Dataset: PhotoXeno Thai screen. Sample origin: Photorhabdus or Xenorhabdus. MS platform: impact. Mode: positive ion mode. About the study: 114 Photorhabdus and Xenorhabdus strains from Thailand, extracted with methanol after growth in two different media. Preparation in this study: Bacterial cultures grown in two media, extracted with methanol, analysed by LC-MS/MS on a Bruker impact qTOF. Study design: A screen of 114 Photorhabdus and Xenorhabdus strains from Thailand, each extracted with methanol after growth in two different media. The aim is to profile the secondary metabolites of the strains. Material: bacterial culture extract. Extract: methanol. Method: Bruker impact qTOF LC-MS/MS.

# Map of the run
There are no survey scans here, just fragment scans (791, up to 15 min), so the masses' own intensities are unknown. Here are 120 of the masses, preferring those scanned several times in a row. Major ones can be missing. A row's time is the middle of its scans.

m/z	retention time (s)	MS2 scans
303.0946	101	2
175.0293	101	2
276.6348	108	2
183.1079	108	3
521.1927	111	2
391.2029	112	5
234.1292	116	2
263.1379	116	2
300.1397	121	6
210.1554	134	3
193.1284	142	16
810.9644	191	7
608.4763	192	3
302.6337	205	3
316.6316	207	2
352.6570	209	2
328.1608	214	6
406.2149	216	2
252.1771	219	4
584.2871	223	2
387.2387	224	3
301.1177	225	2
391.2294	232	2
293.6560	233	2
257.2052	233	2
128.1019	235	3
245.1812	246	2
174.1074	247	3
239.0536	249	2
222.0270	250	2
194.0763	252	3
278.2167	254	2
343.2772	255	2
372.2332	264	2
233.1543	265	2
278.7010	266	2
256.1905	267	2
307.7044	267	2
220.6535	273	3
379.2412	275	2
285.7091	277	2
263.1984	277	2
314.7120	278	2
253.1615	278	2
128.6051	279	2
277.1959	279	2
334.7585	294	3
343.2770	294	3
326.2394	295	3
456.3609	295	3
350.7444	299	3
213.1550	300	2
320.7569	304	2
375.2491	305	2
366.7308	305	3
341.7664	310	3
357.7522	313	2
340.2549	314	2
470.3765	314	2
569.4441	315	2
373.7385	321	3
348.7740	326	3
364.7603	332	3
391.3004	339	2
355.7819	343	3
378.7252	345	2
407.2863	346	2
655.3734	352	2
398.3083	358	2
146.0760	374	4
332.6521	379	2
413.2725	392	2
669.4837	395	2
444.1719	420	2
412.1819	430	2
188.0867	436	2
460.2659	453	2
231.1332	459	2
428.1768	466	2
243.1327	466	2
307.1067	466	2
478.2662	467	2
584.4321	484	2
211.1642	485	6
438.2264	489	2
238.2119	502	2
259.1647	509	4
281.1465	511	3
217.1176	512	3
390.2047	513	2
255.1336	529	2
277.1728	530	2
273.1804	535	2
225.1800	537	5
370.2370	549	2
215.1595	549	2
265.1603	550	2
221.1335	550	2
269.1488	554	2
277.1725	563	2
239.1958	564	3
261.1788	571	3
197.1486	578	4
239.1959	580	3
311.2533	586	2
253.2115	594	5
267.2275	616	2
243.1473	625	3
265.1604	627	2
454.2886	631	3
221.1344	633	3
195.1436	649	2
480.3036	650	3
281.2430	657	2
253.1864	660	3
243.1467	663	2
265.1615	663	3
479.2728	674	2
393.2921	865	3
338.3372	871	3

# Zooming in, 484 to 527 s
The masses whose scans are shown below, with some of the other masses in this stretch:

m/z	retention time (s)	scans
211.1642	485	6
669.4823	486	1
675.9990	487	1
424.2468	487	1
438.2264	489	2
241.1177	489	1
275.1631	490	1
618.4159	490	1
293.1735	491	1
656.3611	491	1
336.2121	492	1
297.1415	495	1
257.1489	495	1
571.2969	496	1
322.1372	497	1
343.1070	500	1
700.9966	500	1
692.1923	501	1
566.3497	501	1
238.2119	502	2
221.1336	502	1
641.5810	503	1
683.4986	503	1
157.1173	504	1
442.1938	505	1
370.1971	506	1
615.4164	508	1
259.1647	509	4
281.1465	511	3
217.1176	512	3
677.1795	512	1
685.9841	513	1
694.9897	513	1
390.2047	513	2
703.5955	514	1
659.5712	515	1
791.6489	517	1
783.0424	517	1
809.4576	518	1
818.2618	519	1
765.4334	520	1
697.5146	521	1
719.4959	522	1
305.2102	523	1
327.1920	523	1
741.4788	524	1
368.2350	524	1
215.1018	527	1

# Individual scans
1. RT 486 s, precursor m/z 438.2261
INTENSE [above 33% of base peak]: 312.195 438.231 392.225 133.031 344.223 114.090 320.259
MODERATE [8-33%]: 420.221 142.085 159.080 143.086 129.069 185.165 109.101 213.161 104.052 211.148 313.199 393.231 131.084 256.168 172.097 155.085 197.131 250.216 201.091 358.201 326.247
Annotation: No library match. Candidate ion formulas, none certain: C23H36NO5S+, score 0.22.

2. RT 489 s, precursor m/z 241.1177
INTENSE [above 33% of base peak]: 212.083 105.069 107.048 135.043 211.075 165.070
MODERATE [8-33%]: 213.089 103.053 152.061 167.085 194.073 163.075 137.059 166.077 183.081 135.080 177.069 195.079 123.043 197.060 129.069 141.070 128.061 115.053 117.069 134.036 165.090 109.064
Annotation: Tentative composition C16H17O2+. May be an in-source fragment.
Peak formulas, by exact mass: m/z 213.089 C14H13O2+ (C2H4 lost); m/z 211.075 C14H11O2+ (C2H6 lost); m/z 197.060 C13H9O2+ (C3H8 lost); m/z 195.079 C14H11O+ (C2H6O lost); m/z 183.081 C13H11O+ (C3H6O lost); m/z 177.069 C14H9+; m/z 167.085 C13H11+ (C3H6O2 lost); m/z 165.090 C10H13O2+ (C6H4 lost); m/z 165.070 C13H9+ (C3H8O2 lost); m/z 163.075 C10H11O2+ (C6H6 lost); m/z 141.070 C11H9+; m/z 137.059 C8H9O2+; m/z 135.080 C9H11O+; m/z 135.043 C8H7O2+; m/z 129.069 C10H9+; m/z 123.043 C7H7O2+; m/z 117.069 C9H9+; m/z 115.053 C9H7+; m/z 109.064 C7H9O+; m/z 107.048 C7H7O+; m/z 105.069 C8H9+; m/z 103.053 C8H7+

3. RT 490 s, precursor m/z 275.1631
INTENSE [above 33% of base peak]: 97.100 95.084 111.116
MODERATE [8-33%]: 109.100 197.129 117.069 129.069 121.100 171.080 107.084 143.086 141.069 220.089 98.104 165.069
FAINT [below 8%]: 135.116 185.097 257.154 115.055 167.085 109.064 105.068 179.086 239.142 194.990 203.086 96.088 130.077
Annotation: Tentative composition C17H23O3+.
Peak formulas, by exact mass: m/z 257.154 C17H21O2+ (H2O lost); m/z 239.142 C17H19O+ (2 H2O lost); m/z 185.097 C13H13O+ (C4H10O2 lost); m/z 179.086 C14H11+; m/z 171.080 C12H11O+; m/z 143.086 C11H11+; m/z 141.069 C11H9+; m/z 135.116 C10H15+; m/z 129.069 C10H9+; m/z 121.100 C9H13+; m/z 117.069 C9H9+; m/z 115.055 C9H7+; m/z 111.116 C8H15+; m/z 109.100 C8H13+; m/z 109.064 C7H9O+; m/z 107.084 C8H11+; m/z 105.068 C8H9+; m/z 97.100 C7H13+; m/z 95.084 C7H11+

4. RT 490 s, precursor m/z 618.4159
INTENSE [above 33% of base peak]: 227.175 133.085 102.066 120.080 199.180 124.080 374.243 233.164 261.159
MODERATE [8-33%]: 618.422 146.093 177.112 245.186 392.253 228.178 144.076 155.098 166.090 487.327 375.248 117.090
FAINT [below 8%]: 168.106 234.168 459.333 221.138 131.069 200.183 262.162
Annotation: Ion C33H56N5O6+, likely [M+H]+ of C33H55N5O6; structure open.
Peak formulas, by exact mass: m/z 618.422 C33H56N5O6+ precursor; m/z 392.253 C21H34N3O4+; m/z 374.243 C21H32N3O3+; m/z 233.164 C14H21N2O+; m/z 227.175 C12H23N2O2+; m/z 199.180 C11H23N2O+; m/z 144.076 C5H10N3O2+; m/z 131.069 C6H11O3+; m/z 120.080 C8H10N+; m/z 117.090 C6H13O2+; m/z 102.066 C3H8N3O+

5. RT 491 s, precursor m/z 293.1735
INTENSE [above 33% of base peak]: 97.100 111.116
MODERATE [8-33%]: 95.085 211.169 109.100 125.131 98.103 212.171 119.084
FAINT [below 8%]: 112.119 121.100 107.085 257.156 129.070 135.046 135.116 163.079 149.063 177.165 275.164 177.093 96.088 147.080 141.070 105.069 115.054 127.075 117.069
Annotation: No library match. Candidate ion formulas, none certain: C17H25O4+, score 0.90; C14H29O4S+, score 0.10. Top candidate: [M+H]+ of C17H24O4. Assuming C17H25O4+: assigned product ions: 211.169 C13H23O2+, 135.116 C10H15+, 129.070 C10H9+, 125.131 C9H17+, 121.100 C9H13+, 119.084 C9H11+, 111.116 C8H15+, 109.100 C8H13+, 107.085 C8H11+, 97.100 C7H13+, 95.085 C7H11+.

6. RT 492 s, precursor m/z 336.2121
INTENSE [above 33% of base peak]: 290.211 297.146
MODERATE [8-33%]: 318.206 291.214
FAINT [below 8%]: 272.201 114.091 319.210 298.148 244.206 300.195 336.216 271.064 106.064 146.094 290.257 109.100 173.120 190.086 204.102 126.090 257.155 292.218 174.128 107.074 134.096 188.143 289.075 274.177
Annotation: Tentative composition C19H30NO4+.
Peak formulas, by exact mass: m/z 336.216 C19H30NO4+ precursor; m/z 318.206 C19H28NO3+ (H2O lost); m/z 300.195 C19H26NO2+ (2 H2O lost); m/z 290.211 C18H28NO2+ (CH2O2 lost); m/z 272.201 C18H26NO+ (CH2O2 + H2O lost); m/z 244.206 C17H26N+ (C2H4O4 lost); m/z 114.091 C6H12NO+

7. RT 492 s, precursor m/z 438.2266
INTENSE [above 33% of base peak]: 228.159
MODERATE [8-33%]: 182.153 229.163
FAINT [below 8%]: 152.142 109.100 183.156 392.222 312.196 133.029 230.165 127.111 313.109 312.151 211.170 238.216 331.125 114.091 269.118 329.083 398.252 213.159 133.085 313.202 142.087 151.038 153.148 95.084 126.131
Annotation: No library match. Candidate ion formulas, none certain: C23H36NO5S+, score 0.41.

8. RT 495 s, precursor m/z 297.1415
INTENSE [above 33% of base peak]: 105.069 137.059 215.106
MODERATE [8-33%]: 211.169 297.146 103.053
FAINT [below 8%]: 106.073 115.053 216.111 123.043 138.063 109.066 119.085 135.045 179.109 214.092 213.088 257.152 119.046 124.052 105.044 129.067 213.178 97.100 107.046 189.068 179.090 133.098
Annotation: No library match. Candidate ion formulas, none certain: C14H21N2O5+, score 0.29.

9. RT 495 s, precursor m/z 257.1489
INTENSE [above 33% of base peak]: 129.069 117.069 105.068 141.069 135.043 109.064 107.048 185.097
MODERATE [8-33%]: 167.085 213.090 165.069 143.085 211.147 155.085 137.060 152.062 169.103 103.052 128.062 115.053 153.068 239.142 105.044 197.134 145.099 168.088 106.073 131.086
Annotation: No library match. Candidate ion formulas, none certain: C17H21O2+, score 0.54; C12H21N2O4+, score 0.41. Assuming C17H21O2+: assigned ions: 239.142 C17H19O+, 213.090 C14H13O2+, 211.147 C16H19+, 185.097 C13H13O+, 167.085 C13H11+, 155.085 C12H11+, 153.068 C12H9+, 145.099 C11H13+, 143.085 C11H11+, 141.069 C11H9+, 137.060 C8H9O2+, 135.043 C8H7O2+, 131.086 C10H11+, 129.069 C10H9+, 117.069 C9H9+, 115.053 C9H7+, 109.064 C7H9O+, 107.048 C7H7O+, 105.068 C8H9+, 103.052 C8H7+.

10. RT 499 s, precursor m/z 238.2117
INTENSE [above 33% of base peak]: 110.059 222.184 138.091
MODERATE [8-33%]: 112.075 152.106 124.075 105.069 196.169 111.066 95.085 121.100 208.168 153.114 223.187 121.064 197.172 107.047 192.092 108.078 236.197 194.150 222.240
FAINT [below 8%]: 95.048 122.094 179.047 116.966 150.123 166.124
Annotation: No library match. No formula scored well.

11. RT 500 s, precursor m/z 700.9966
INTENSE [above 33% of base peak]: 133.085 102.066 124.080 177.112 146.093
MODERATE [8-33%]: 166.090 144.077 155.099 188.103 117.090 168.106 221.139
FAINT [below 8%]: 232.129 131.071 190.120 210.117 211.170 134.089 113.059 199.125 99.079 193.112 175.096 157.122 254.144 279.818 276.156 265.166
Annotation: Best formula C18H20BrF3N4O17 as [M+H]+; not identified further.
Peak formulas, by exact mass: m/z 199.125 C7H17F2N2O2+; m/z 188.103 C7H14N3O3+; m/z 144.077 C5H10N3O2+; m/z 133.085 C6H13O3+; m/z 117.090 C6H13O2+; m/z 113.059 C6H9O2+; m/z 102.066 C3H8N3O+; m/z 99.079 C6H11O+

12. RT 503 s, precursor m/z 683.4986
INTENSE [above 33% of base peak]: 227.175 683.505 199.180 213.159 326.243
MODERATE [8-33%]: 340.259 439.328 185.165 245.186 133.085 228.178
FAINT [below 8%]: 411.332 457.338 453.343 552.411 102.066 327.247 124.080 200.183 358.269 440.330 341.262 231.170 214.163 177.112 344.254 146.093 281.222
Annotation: Ion C35H67N6O7+, likely [M+H]+ of C35H66N6O7; structure open.
Peak formulas, by exact mass: m/z 683.505 C35H67N6O7+ precursor; m/z 457.338 C23H45N4O5+; m/z 453.343 C24H45N4O4+; m/z 439.328 C23H43N4O4+; m/z 411.332 C22H43N4O3+; m/z 231.170 C11H23N2O3+; m/z 227.175 C12H23N2O2+; m/z 213.159 C11H21N2O2+; m/z 199.180 C11H23N2O+; m/z 185.165 C10H21N2O+; m/z 102.066 C3H8N3O+

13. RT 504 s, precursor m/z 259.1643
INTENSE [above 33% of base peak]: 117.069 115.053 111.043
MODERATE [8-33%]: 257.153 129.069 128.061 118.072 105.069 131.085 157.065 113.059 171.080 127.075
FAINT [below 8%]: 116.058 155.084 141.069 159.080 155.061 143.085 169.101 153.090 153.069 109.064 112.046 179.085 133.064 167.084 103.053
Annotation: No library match. Candidate ion formulas, none certain: C12H23N2O4+, score 0.09.

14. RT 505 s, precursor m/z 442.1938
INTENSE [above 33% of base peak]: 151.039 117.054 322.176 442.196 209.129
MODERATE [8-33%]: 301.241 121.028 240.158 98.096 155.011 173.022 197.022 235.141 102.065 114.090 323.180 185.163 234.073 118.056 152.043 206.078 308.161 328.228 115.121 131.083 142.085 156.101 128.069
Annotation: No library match. Candidate ion formulas, none certain: C23H28N3O6+, score 0.17. By mass alone: 115.121 C6H15N2+, 98.096 C6H12N+.

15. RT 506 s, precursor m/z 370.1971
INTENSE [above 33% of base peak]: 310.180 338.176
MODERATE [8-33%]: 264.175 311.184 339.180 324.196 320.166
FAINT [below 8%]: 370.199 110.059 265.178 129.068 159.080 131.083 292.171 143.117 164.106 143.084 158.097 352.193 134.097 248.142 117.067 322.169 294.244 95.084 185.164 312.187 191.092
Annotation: Composition C22H28NO4+; not identified further.
Peak formulas, by exact mass: m/z 370.199 C22H28NO4+ precursor; m/z 338.176 C21H24NO3+ (CH4O lost); m/z 324.196 C21H26NO2+ (CH2O2 lost); m/z 320.166 C21H22NO2+; m/z 310.180 C20H24NO2+ (C2H4O2 lost); m/z 264.175 C19H22N+; m/z 159.080 C11H11O+; m/z 131.083 C10H11+; m/z 129.068 C10H9+; m/z 110.059 C6H8NO+

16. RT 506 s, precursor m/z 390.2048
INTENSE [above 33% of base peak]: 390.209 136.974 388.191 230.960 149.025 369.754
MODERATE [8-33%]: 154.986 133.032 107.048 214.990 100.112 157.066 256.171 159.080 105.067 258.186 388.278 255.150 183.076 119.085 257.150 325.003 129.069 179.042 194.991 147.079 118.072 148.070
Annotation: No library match. No formula scored well. By mass alone: 100.112 C6H14N+.

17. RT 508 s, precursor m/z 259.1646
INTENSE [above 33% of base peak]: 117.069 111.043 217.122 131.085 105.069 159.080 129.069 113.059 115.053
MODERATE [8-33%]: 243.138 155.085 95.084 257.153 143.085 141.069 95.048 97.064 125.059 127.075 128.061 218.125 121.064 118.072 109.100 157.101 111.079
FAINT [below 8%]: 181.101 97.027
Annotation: Tentative composition C17H23O2+. This spectrum alone may not be enough to confirm it.
Peak formulas, by exact mass: m/z 243.138 C16H19O2+ (CH4 lost); m/z 217.122 C14H17O2+ (C3H6 lost); m/z 181.101 C14H13+; m/z 159.080 C11H11O+; m/z 157.101 C12H13+; m/z 155.085 C12H11+; m/z 143.085 C11H11+; m/z 141.069 C11H9+; m/z 131.085 C10H11+; m/z 129.069 C10H9+; m/z 127.075 C7H11O2+; m/z 125.059 C7H9O2+; m/z 121.064 C8H9O+; m/z 117.069 C9H9+; m/z 115.053 C9H7+; m/z 113.059 C6H9O2+; m/z 111.079 C7H11O+; m/z 111.043 C6H7O2+; m/z 109.100 C8H13+; m/z 105.069 C8H9+; m/z 97.064 C6H9O+; m/z 97.027 C5H5O2+; m/z 95.084 C7H11+; m/z 95.048 C6H7O+

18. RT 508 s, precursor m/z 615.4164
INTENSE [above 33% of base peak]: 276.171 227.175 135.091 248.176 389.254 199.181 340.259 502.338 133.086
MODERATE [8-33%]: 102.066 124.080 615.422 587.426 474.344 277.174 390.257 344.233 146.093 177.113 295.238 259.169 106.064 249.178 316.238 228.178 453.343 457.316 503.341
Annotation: Likely GameXPeptide F, CC(C)CC1NC(=O)C(Cc2ccc(N)cc2)NC(=O)C(CC(C)C)NC(=O)C(CC(C)C)NC(=O)C(CC(C)C)NC1=O or a close isomer (C33H54N6O5, [M+H]+). Class: Carboxylic acids and derivatives.
Peak formulas, by exact mass: m/z 615.422 C33H55N6O5+ precursor; m/z 587.426 C32H55N6O4+ (CO lost); m/z 389.254 C21H33N4O3+; m/z 344.233 C20H30N3O2+; m/z 316.238 C19H30N3O+; m/z 259.169 C17H23O2+; m/z 248.176 C14H22N3O+; m/z 227.175 C12H23N2O2+; m/z 199.181 C11H23N2O+; m/z 135.091 C8H11N2+; m/z 106.064 C7H8N+; m/z 102.066 C3H8N3O+

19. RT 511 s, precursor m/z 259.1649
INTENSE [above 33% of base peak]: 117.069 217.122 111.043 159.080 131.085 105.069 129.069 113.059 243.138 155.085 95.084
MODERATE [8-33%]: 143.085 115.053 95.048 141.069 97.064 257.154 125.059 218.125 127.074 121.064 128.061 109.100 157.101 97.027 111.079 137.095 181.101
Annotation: Tentative composition C17H23O2+. This spectrum alone may not be enough to confirm it.
Peak formulas, by exact mass: m/z 243.138 C16H19O2+ (CH4 lost); m/z 217.122 C14H17O2+ (C3H6 lost); m/z 181.101 C14H13+; m/z 159.080 C11H11O+; m/z 157.101 C12H13+; m/z 155.085 C12H11+; m/z 143.085 C11H11+; m/z 141.069 C11H9+; m/z 137.095 C9H13O+; m/z 131.085 C10H11+; m/z 129.069 C10H9+; m/z 127.074 C7H11O2+; m/z 125.059 C7H9O2+; m/z 121.064 C8H9O+; m/z 117.069 C9H9+; m/z 115.053 C9H7+; m/z 113.059 C6H9O2+; m/z 111.079 C7H11O+; m/z 111.043 C6H7O2+; m/z 109.100 C8H13+; m/z 105.069 C8H9+; m/z 97.064 C6H9O+; m/z 97.027 C5H5O2+; m/z 95.084 C7H11+; m/z 95.048 C6H7O+

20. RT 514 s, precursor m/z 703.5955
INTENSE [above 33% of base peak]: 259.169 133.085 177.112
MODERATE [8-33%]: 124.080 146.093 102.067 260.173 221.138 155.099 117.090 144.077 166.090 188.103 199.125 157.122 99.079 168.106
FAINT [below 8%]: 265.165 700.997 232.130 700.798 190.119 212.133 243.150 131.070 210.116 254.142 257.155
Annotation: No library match. Candidate ion formulas, none certain: C41H84O6P+, score 0.40.

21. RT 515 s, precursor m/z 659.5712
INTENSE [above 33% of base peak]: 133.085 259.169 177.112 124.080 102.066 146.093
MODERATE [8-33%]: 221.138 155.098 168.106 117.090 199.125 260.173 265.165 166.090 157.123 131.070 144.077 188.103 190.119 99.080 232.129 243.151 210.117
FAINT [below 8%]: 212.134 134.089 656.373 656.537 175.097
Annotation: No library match. Candidate ion formulas, none certain: C39H80O5P+, score 0.09.

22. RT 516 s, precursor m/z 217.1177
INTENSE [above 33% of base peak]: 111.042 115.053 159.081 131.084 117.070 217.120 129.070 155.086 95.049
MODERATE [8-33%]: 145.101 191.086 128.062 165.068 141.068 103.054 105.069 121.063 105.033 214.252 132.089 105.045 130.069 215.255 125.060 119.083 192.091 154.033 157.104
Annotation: Ion C14H17O2+, likely [M+H]+ of C14H16O2; structure open.
Peak formulas, by exact mass: m/z 217.120 C14H17O2+ precursor; m/z 165.068 C13H9+; m/z 159.081 C11H11O+ (C3H6O lost); m/z 155.086 C12H11+ (C2H6O2 lost); m/z 145.101 C11H13+ (C3H4O2 lost); m/z 141.068 C11H9+ (C3H8O2 lost); m/z 131.084 C10H11+ (C4H6O2 lost); m/z 129.070 C10H9+ (C4H8O2 lost); m/z 125.060 C7H9O2+ (C7H8 lost); m/z 121.063 C8H9O+ (C6H8O lost); m/z 119.083 C9H11+ (C5H6O2 lost); m/z 117.070 C9H9+; m/z 115.053 C9H7+; m/z 111.042 C6H7O2+; m/z 105.069 C8H9+; m/z 105.033 C7H5O+; m/z 103.054 C8H7+; m/z 95.049 C6H7O+

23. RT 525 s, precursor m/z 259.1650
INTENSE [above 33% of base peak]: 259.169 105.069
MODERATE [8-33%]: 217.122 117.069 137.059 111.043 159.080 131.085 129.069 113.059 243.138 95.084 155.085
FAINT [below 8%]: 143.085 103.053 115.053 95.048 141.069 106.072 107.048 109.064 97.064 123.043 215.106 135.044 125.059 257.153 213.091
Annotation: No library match. Candidate ion formulas, none certain: C17H23O2+, score 0.29.

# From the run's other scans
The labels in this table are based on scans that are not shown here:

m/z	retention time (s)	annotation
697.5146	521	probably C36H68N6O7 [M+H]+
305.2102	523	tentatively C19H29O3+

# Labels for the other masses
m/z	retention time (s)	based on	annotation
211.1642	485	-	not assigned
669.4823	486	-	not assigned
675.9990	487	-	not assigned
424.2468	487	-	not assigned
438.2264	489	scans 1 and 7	not assigned
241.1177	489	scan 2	tentatively C16H17O2+
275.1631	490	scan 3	tentatively C17H23O3+
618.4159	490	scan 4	probably C33H55N5O6 [M+H]+
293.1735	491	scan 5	not assigned
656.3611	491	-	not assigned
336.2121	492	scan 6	tentatively C19H30NO4+
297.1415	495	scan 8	not assigned
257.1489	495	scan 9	not assigned
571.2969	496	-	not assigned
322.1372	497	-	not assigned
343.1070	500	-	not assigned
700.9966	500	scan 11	probably C18H20BrF3N4O17 [M+H]+
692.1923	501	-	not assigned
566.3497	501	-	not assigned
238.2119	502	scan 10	not assigned
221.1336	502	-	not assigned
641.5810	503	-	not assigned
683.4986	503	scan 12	probably C35H66N6O7 [M+H]+
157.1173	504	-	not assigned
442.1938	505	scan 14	not assigned
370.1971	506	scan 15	C22H28NO4+
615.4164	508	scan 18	likely GameXPeptide F or an isomer, C33H54N6O5 [M+H]+
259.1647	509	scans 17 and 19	tentatively C17H23O2+
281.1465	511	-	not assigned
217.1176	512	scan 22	probably C14H16O2 [M+H]+
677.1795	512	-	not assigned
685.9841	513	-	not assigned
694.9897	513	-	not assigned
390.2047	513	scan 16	not assigned
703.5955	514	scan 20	not assigned
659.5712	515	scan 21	not assigned
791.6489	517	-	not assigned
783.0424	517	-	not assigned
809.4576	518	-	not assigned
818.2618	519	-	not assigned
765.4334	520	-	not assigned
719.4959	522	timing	probably [M+Na]+ of the molecule that gives 697.5146 (C36H68N6O7)
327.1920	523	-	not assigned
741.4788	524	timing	probably [M+2Na-H]+ of the molecule that gives 697.5146 (C36H68N6O7)
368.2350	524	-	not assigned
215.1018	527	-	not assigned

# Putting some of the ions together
- At 521 s, 3 masses probably come from one molecule, C36H68N6O7: 697.5146 [M+H]+, 719.4959 [M+Na]+ and 741.4788 [M+2Na-H]+.